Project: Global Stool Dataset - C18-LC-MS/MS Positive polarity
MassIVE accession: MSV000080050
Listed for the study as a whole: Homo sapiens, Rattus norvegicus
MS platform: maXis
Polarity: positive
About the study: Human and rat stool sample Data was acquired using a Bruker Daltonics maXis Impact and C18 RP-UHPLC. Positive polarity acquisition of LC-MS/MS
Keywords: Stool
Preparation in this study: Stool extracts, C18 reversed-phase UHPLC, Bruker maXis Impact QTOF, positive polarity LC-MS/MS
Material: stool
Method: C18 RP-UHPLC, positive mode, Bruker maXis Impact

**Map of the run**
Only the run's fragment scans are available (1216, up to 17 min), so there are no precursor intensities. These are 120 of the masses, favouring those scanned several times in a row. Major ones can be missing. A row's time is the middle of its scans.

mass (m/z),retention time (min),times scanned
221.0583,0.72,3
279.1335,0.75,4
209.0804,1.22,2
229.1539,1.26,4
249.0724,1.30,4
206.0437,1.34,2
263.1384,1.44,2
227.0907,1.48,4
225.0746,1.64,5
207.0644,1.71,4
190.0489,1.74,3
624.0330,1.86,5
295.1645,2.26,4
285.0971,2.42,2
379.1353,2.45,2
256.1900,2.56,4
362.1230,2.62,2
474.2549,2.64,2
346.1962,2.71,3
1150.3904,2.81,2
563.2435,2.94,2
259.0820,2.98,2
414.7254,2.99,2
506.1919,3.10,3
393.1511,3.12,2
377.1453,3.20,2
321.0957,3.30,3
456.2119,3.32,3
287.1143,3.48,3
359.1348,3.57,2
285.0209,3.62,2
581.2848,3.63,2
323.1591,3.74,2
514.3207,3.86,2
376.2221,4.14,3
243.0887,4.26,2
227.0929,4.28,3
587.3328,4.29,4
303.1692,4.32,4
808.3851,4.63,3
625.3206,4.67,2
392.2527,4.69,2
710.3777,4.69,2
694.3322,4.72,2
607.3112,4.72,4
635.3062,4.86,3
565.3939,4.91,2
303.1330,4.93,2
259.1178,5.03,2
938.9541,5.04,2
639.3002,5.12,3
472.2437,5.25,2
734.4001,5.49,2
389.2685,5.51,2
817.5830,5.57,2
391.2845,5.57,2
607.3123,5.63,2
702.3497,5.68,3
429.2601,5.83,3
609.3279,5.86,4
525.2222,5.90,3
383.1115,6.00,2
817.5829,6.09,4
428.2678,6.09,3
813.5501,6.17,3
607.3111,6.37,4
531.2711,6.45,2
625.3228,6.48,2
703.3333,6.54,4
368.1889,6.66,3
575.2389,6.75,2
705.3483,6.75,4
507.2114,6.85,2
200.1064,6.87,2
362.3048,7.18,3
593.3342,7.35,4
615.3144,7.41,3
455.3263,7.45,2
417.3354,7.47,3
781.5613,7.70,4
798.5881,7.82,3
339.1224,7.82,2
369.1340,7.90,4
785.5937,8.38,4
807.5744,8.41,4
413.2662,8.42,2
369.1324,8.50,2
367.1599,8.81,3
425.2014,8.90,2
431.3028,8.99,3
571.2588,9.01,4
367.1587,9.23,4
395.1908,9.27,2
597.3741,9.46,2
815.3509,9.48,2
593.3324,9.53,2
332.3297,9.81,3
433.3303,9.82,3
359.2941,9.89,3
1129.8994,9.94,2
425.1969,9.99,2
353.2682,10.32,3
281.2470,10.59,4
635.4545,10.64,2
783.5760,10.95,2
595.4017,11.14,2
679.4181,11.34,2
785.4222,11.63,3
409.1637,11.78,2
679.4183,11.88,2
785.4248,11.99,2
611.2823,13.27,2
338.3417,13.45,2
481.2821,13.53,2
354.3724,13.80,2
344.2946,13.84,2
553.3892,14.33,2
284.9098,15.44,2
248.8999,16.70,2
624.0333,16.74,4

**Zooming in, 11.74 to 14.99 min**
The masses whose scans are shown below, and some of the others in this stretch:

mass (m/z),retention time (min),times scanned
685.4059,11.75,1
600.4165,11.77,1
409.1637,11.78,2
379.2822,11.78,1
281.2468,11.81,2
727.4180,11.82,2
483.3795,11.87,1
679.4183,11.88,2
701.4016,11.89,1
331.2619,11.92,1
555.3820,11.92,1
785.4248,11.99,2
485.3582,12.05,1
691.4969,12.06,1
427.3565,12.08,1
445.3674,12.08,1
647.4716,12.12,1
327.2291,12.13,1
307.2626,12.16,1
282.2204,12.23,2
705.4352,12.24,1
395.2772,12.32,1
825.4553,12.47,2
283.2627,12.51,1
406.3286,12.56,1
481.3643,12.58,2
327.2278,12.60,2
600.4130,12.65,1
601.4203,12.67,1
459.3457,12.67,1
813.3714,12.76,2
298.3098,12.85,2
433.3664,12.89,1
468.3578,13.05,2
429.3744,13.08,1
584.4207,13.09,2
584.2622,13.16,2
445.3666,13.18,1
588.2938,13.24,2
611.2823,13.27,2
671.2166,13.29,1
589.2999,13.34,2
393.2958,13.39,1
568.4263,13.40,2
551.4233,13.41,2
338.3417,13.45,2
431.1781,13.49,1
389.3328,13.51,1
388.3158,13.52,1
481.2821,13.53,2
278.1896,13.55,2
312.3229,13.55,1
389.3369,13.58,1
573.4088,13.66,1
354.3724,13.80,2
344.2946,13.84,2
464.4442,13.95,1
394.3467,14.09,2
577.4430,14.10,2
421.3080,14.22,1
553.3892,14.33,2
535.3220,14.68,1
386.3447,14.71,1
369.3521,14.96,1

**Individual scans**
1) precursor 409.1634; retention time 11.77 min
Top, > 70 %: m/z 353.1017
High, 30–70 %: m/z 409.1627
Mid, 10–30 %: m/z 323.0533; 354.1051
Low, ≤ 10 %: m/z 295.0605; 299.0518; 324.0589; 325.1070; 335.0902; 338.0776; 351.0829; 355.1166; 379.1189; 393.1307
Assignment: Ion C24H25O6+, likely [M+H]+ of C24H24O6; structure open. (p = 0.97). Likely class: Benzopyrans.
Ranked candidates for C24H24O6 [M+H]+: 9-Hydroxycalabaxanthone, COc1c(O)cc2oc3cc4c(c(O)c3c(=O)c2c1CC=C(C)C)C=CC(C)(C)O4 (0.40); COc1cc(O)c2c(=O)c3c4c(c(O)cc3oc2c1CC=C(C)C)OC(C)(C)C=C4 (0.07); Garcimangosone B, COc1cc2oc3cc4c(c(O)c3c(=O)c2c2c1OC(C)(C)CC2)C=CC(C)(C)O4 (0.04); something else (0.49)
Peaks: 409.1627 C24H25O6+ precursor; 355.1166 C20H19O6+ (C4H6 lost); 353.1017 C20H17O6+ (C4H8 lost); 335.0902 C20H15O5+ (C4H10O lost); 325.1070 C19H17O5+ (C5H8O lost); 323.0533 C18H11O6+ (C6H14 lost)

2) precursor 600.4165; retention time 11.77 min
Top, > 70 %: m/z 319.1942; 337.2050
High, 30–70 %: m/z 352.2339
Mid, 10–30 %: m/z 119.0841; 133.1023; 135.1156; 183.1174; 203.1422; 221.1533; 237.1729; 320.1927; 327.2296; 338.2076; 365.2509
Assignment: Low-mass fragments fit 135.1156 C10H15+.

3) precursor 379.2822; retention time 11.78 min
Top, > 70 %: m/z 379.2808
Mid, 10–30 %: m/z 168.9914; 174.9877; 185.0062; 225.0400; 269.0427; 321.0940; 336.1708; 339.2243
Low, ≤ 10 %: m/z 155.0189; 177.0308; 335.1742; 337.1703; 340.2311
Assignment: Ion formula probably C23H39O4+. A better scan would help confirm this.

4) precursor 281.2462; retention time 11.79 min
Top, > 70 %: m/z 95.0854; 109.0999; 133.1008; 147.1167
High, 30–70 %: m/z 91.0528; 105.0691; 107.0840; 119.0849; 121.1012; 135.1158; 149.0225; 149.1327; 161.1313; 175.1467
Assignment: Ion formula C18H33O2+; adduct and structure open. A better scan would help confirm this. (p = 0.96).
Peaks: 149.1327 C11H17+; 147.1167 C11H15+; 135.1158 C10H15+; 133.1008 C10H13+; 121.1012 C9H13+; 119.0849 C9H11+; 109.0999 C8H13+; 107.0840 C8H11+; 105.0691 C8H9+; 95.0854 C7H11+; 91.0528 C7H7+

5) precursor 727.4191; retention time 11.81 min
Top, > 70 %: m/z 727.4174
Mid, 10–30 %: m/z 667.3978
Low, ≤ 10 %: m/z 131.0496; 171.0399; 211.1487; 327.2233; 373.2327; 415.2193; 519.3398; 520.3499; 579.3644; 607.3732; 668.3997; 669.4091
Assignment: Ion formula C43H60NaO8+; adduct and structure open. A better scan would help confirm this. (p = 0.90).
Ranked candidates for C43H60O8 [M+Na]+: CC(=O)OC1CC2C(C)(C)C(OC(=O)C=Cc3ccccc3)CCC2(C)C2CCC34CC3(CCC4C3COC(C(C)(C)OC(C)=O)C(O)C3)C12C (in silico) (0.07); CC(=O)OC1CC(C2CCC34CC23CCC2C3(C)CCC(OC(=O)C=Cc5ccccc5)C(C)(C)C3CC(OC(C)=O)C24C)COC1C(C)(C)O (0.06); something else (0.87)
Peaks: 727.4174 C43H60NaO8+ precursor; 667.3978 C43H55O6+; 519.3398 C32H48NaO4+; 373.2327 C21H34NaO4+; 171.0399 C9H8NaO2+

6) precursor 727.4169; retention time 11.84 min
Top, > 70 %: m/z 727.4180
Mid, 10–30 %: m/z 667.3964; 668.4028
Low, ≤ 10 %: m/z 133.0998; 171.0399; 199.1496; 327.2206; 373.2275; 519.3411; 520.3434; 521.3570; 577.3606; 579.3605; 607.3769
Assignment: Ion formula C43H60NaO8+; adduct and structure open. (p = 0.92).
Ranked candidates for C43H60O8 [M+Na]+: CC(=O)OC1CC2C(C)(C)C(OC(=O)C=Cc3ccccc3)CCC2(C)C2CCC34CC3(CCC4C3COC(C(C)(C)OC(C)=O)C(O)C3)C12C (in silico) (0.09); CC(=O)OC1CC(C2CCC34CC23CCC2C3(C)CCC(OC(=O)C=Cc5ccccc5)C(C)(C)C3CC(OC(C)=O)C24C)COC1C(C)(C)O (0.07); something else (0.84)
Peaks: 727.4180 C43H60NaO8+ precursor; 607.3769 C41H51O4+; 579.3605 C34H52NaO6+; 577.3606 C38H50NaO3+; 521.3570 C32H50NaO4+; 519.3411 C32H48NaO4+; 171.0399 C9H8NaO2+; 133.0998 C10H13+

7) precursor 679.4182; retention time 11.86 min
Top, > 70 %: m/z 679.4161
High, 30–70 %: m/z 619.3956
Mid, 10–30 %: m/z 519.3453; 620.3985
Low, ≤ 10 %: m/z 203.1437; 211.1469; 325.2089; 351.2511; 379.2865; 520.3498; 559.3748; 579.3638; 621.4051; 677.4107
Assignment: Ion formula probably C39H60NaO8+. (p = 0.73).
Peaks: 519.3453 C34H47O4+; 351.2511 C21H35O4+; 211.1469 C16H19+

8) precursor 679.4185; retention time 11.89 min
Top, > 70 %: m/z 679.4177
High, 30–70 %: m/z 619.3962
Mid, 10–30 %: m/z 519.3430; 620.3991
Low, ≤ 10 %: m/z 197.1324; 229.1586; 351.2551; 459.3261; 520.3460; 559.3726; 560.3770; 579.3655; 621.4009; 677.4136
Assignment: Ion formula probably C39H60NaO8+. (p = 0.73).
Peaks: 559.3726 C35H52NaO4+; 459.3261 C23H48NaO7+; 229.1586 C16H21O+; 197.1324 C15H17+

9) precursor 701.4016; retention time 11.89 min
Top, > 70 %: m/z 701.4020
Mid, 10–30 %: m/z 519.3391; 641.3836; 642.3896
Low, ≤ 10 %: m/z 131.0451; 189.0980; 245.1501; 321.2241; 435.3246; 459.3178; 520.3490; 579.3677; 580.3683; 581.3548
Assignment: Ion formula probably C41H58NaO8+. (p = 0.79).
Ranked candidates for C41H58O8 [M+Na]+: CC(=O)OC1CC2C(C)(C)C(OC(=O)C=Cc3ccccc3)CCC2(C)C2CCC34CC3(CCC4C3CC(C(O)C(C)(C)O)OC3O)C12C (0.11); CC(=O)OC1CC2C(C)(C)C(OC(=O)c3ccccc3)CC(OC(C)=O)C2(C)C2CCC3(C)C(=CCC3C3CCC(O)C(C)(C)OC3)C12C (in silico) (0.05); something else (0.84)
Peaks: 701.4020 C41H58NaO8+ precursor; 641.3836 C41H53O6+; 581.3548 C37H50NaO4+; 580.3683 C34H53NaO6+•; 579.3677 C36H51O6+; 520.3490 C32H49NaO4+•; 435.3246 C30H43O2+; 321.2241 C16H33O6+; 245.1501 C14H22NaO2+

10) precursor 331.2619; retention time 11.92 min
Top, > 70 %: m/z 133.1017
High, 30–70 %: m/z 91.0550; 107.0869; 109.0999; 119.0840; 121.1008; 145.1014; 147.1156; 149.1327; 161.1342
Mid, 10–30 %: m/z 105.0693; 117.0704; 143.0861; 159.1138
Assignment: Low-mass fragments fit 147.1156 C11H15+, 121.1008 C9H13+, 109.0999 C8H13+, 105.0693 C8H9+.

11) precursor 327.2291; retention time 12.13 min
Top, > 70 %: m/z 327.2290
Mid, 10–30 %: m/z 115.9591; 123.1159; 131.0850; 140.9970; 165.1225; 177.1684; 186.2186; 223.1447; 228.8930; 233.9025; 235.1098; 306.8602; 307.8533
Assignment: Ion formula probably C20H32NaO2+. Much of the strong signal is not assigned to this ion.

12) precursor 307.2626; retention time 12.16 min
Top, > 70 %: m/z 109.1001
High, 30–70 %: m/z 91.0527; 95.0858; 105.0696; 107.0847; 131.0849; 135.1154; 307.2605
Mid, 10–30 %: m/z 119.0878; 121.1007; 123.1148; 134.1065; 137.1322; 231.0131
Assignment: Ion formula C20H35O2+; adduct and structure open. Much of the strong signal is not assigned to this ion.

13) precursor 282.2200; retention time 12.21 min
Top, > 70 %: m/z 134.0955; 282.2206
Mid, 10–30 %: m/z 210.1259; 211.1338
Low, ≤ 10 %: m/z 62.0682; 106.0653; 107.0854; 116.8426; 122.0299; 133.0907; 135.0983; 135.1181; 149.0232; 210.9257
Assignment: Tentatively DBDPA, CC(C)(C)c1ccc(Nc2ccc(C(C)(C)C)cc2)cc1 or a related isomer (C20H27N, [M+H]+). (p = 0.59).
Ranked candidates for C20H27N [M+H]+: DBDPA, CC(C)(C)c1ccc(Nc2ccc(C(C)(C)C)cc2)cc1 (0.47); N-phenyl-4-(2,4,4-trimethylpentan-2-yl)aniline, CC(C)(C)CC(C)(C)c1ccc(Nc2ccccc2)cc1 (0.06); something else (0.47)
Peaks: 282.2206 C20H28N+ precursor; 211.1338 C15H17N+•; 210.1259 C15H16N+ (C5H12 lost); 134.0955 C9H12N+; 106.0653 C7H8N+

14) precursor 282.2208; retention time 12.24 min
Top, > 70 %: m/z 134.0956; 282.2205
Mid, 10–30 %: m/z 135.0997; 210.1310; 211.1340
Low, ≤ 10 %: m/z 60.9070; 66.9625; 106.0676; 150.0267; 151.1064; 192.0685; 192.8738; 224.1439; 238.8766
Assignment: Tentatively DBDPA, CC(C)(C)c1ccc(Nc2ccc(C(C)(C)C)cc2)cc1 or a related isomer (C20H27N, [M+H]+). (p = 0.56). Likely class: Benzene and substituted derivatives.
Ranked candidates for C20H27N [M+H]+: DBDPA, CC(C)(C)c1ccc(Nc2ccc(C(C)(C)C)cc2)cc1 (0.24); something else (0.76)
Peaks: 282.2205 C20H28N+ precursor; 211.1340 C15H17N+•; 134.0956 C9H12N+

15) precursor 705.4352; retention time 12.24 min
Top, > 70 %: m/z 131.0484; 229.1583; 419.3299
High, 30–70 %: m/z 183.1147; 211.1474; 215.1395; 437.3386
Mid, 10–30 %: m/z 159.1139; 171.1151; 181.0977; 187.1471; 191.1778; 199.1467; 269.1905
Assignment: No annotation.

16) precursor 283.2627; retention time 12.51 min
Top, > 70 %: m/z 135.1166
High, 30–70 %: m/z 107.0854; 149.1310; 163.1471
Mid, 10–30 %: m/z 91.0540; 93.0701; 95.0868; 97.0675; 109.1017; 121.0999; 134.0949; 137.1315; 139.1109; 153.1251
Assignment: Ion formula C18H35O2+; adduct and structure open. A better scan would help confirm this. (p = 0.97).
Peaks: 149.1310 C11H17+; 139.1109 C9H15O+; 137.1315 C10H17+; 135.1166 C10H15+; 121.0999 C9H13+; 107.0854 C8H11+; 93.0701 C7H9+; 91.0540 C7H7+

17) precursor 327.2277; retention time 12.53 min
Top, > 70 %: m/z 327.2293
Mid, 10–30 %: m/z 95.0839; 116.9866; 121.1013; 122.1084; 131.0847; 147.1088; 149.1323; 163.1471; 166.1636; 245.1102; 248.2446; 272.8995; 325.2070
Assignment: Ion formula probably C20H32NaO2+. A better scan would help confirm this. Much of the strong signal is not assigned to this ion.

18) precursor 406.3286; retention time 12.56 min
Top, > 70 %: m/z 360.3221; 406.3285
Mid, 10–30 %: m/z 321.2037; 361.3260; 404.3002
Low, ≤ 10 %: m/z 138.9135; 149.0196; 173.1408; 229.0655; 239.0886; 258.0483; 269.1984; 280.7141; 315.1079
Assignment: Ion formula C23H45NNaO3+; adduct and structure open. Another ion of the same compound would help confirm this. (p = 0.95).
Peaks: 406.3285 C23H45NNaO3+ precursor; 360.3221 C22H43NNaO+ (CH2O2 lost)

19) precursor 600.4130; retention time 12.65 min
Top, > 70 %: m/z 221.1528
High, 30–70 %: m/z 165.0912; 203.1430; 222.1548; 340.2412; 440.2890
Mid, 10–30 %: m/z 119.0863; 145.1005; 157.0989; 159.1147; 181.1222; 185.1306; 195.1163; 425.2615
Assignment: Low-mass fragments fit 145.1005 C11H13+.

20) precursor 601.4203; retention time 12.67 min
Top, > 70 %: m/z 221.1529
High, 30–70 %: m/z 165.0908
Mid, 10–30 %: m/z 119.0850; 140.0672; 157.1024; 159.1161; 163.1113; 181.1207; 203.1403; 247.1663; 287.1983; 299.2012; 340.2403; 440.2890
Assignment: Ion formula probably C40H57O4+. (p = 0.79).
Peaks: 440.2890 C28H40O4+•; 287.1983 C19H27O2+; 221.1529 C14H21O2+; 181.1207 C11H17O2+; 165.0908 C10H13O2+; 163.1113 C11H15O+; 159.1161 C12H15+; 119.0850 C9H11+

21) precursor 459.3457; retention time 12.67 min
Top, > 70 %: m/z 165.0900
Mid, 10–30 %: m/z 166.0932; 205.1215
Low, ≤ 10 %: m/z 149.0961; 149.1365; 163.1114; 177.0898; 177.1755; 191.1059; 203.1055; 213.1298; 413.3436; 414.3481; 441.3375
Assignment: Ion C29H47O4+, likely [M+H]+ of C29H46O4; structure open. (p = 0.85). Likely class: Prenol lipids.
Ranked candidates for C29H46O4 [M+H]+: CC(=CCCC(C)CCCC(C)CCCC1(C)CCc2c(C)c(O)c(C)c(C)c2O1)C(=O)O (in silico) (0.13); Cc1c(C)c2c(c(C=O)c1O)CCC(C)(C(=O)CCC(C)CCCC(C)CCCC(C)C)O2 (0.10); something else (0.77)
Peaks: 205.1215 C13H17O2+; 203.1055 C13H15O2+; 191.1059 C12H15O2+; 177.0898 C11H13O2+; 165.0900 C10H13O2+; 163.1114 C11H15O+; 149.0961 C10H13O+

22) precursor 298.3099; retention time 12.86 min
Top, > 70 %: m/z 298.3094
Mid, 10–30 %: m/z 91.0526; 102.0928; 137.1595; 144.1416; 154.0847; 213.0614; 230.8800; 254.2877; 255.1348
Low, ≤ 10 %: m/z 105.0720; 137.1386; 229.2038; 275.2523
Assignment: Ion formula probably C19H40NO+.

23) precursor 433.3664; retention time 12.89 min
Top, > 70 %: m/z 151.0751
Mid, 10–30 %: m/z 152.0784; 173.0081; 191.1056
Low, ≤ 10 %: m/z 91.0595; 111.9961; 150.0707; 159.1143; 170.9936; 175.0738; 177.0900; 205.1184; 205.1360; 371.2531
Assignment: Ion C28H49O3+, likely [M+H]+ of C28H48O3; structure open. (p = 0.77). Likely class: Prenol lipids.
Ranked candidates for C28H48O3 [M+H]+: 13'-Hydroxy-gamma-tocopherol, Cc1c(O)cc2c(c1C)OC(C)(CCCC(C)CCCC(C)CCCC(C)CO)CC2 (0.23); Cc1c(C)c2c(c(C)c1O)CCC(C)(OCCC(C)CCCC(C)CCCC(C)C)O2 (0.03); something else (0.74)
Peaks: 191.1056 C12H15O2+; 177.0900 C11H13O2+; 175.0738 C11H11O2+; 151.0751 C9H11O2+

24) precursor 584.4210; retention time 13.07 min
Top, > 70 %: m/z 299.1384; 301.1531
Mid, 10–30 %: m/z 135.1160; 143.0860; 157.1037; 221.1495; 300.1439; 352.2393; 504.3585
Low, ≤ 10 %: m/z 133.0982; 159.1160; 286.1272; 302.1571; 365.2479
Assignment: Low-mass fragments fit 159.1160 C12H15+, 135.1160 C10H15+.

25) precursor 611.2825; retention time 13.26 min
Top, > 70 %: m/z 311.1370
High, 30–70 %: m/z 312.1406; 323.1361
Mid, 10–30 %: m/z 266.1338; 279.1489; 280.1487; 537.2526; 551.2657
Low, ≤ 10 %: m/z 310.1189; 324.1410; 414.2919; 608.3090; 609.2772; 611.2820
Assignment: Ion formula probably C33H40N4NaO6+. A better scan would help confirm this. (p = 0.75).
Peaks: 611.2820 C33H40N4NaO6+ precursor; 311.1370 C18H19N2O3+; 310.1189 C20H17NNaO+; 280.1487 C10H22N3O6+; 279.1489 C18H19N2O+

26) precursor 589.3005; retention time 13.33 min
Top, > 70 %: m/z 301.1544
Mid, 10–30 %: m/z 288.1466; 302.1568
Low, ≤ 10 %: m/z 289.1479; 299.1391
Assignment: Ion C33H41N4O6+, likely [M+H]+ of C33H40N4O6; structure open. (p = 0.78). Likely class: Tetrapyrroles and derivatives.
Ranked candidates for C33H40N4O6 [M+H]+: CCC1=C(C)C(=Cc2[nH]c(Cc3[nH]c(C=C4NC(=O)C(CC)=C4C)c(C)c3CCC(=O)O)c(CCC(=O)O)c2C)NC1=O (0.25); CCC1=C(C)C(=Cc2[nH]c(Cc3[nH]c(C=C4NC(=O)C(C)=C4CC)c(C)c3CCC(=O)O)c(CCC(=O)O)c2C)NC1=O (0.20); CCC1=C(C)C(=O)N=C1Cc1[nH]c(Cc2[nH]c(CC3=NC(=O)C(C)=C3CC)c(C)c2CCC(=O)O)c(CCC(=O)O)c1C (0.06); CCC1=C(C)C(=O)NC1=Cc1[nH]c(Cc2[nH]c(CC3=NC(=O)C(C)=C3CC)c(CCC(=O)O)c2C)c(C)c1CCC(=O)O (0.04); something else (0.45)
Peaks: 301.1544 C17H21N2O3+; 288.1466 C16H20N2O3+•

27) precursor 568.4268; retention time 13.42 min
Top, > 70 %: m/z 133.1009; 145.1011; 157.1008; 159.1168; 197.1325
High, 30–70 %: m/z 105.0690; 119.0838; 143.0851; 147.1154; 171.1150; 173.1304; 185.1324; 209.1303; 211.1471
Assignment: Low-mass fragments fit 159.1168 C12H15+, 157.1008 C12H13+, 147.1154 C11H15+, 145.1011 C11H13+, 143.0851 C11H11+, 133.1009 C10H13+, 105.0690 C8H9+.

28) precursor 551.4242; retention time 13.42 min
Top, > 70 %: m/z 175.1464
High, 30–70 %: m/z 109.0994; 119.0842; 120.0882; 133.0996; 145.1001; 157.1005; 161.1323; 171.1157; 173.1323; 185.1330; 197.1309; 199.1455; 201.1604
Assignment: [M+H-H2O]+ of C40H56O2; best candidate, uncertain: Lutein, CC(C=CC=C(C)C=CC1=C(C)CC(O)CC1(C)C)=CC=CC=C(C)C=CC=C(C)C=CC1C(C)=CC(O)CC1(C)C.

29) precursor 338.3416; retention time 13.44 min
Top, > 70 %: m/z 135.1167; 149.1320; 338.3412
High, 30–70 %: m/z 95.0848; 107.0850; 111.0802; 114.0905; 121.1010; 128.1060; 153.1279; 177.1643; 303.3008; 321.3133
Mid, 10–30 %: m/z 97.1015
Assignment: Ion C22H44NO+, likely [M+H]+ of C22H43NO; structure open. (p = 1.00).
Peaks: 338.3412 C22H44NO+ precursor; 321.3133 C22H41O+ (NH3 lost); 149.1320 C11H17+; 135.1167 C10H15+; 128.1060 C7H14NO+; 121.1010 C9H13+; 114.0905 C6H12NO+; 111.0802 C7H11O+; 107.0850 C8H11+; 97.1015 C7H13+; 95.0848 C7H11+

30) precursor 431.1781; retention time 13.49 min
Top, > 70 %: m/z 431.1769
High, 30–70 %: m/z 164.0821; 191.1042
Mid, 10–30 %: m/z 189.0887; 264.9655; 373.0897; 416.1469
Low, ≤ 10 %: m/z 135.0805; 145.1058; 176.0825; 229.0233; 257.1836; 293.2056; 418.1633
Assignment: Low-mass fragments fit 135.0805 C9H11O+.

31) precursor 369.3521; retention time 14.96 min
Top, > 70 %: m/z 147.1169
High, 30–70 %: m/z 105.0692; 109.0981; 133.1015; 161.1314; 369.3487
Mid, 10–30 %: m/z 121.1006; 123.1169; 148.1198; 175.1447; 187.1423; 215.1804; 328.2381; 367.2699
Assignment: Ion formula probably C27H45+. Much of the strong signal is not assigned to this ion.

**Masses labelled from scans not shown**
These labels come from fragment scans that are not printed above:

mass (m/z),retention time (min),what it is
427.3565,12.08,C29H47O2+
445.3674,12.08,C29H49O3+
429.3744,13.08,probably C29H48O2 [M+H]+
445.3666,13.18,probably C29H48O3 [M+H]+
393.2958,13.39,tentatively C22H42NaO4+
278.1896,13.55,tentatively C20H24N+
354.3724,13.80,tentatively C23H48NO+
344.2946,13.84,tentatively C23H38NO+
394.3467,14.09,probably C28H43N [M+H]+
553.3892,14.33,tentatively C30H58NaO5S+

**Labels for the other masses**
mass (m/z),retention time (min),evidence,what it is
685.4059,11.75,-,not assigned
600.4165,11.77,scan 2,not assigned
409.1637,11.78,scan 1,probably C24H24O6 [M+H]+
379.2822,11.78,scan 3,tentatively C23H39O4+
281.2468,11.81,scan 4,probably C18H33O2+
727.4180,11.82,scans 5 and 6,probably C43H60NaO8+
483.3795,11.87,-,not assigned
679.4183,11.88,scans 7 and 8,tentatively C39H60NaO8+
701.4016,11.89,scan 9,tentatively C41H58NaO8+
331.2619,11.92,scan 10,not assigned
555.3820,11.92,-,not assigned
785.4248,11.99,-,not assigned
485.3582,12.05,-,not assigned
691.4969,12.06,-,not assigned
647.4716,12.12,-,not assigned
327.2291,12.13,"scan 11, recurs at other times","tentatively C20H32NaO2+ (the spectrum may be mixed) (perhaps background, or a peak's tail)"
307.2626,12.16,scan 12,probably C20H35O2+ (the spectrum may be mixed)
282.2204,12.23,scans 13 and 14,"tentatively DBDPA or an isomer, C20H27N [M+H]+, usually a lab contaminant"
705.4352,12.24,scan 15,not assigned
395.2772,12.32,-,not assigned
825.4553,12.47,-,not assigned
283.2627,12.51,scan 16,probably C18H35O2+
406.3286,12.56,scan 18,probably C23H45NNaO3+
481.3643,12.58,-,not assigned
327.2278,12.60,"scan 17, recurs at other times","tentatively C20H32NaO2+ (the spectrum may be mixed) (perhaps background, or a peak's tail)"
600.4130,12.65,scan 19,not assigned
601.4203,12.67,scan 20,tentatively C40H57O4+
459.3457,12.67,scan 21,probably C29H46O4 [M+H]+
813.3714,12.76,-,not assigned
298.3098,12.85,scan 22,tentatively C19H40NO+
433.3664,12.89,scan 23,probably C28H48O3 [M+H]+
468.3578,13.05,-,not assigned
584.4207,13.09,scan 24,not assigned
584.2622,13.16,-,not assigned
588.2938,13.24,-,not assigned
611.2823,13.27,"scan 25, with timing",probably [M+Na]+ of the molecule that gives 589.2999 (C33H40N4O6)
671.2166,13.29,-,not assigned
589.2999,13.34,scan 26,probably C33H40N4O6 [M+H]+
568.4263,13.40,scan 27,not assigned
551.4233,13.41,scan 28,"tentatively Lutein, C40H56O2 [M+H-H2O]+"
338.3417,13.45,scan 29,probably C22H43NO [M+H]+
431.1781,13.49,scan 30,not assigned
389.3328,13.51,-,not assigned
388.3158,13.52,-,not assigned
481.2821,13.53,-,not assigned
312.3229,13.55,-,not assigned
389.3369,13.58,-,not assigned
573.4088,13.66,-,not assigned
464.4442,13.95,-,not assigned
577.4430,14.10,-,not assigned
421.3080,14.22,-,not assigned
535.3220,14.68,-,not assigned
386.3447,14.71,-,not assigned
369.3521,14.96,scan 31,tentatively C27H45+ (the spectrum may be mixed)

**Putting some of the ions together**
- At 13.34 min, 2 masses probably come from one molecule, C33H40N4O6: 589.2999 [M+H]+ and 611.2823 [M+Na]+.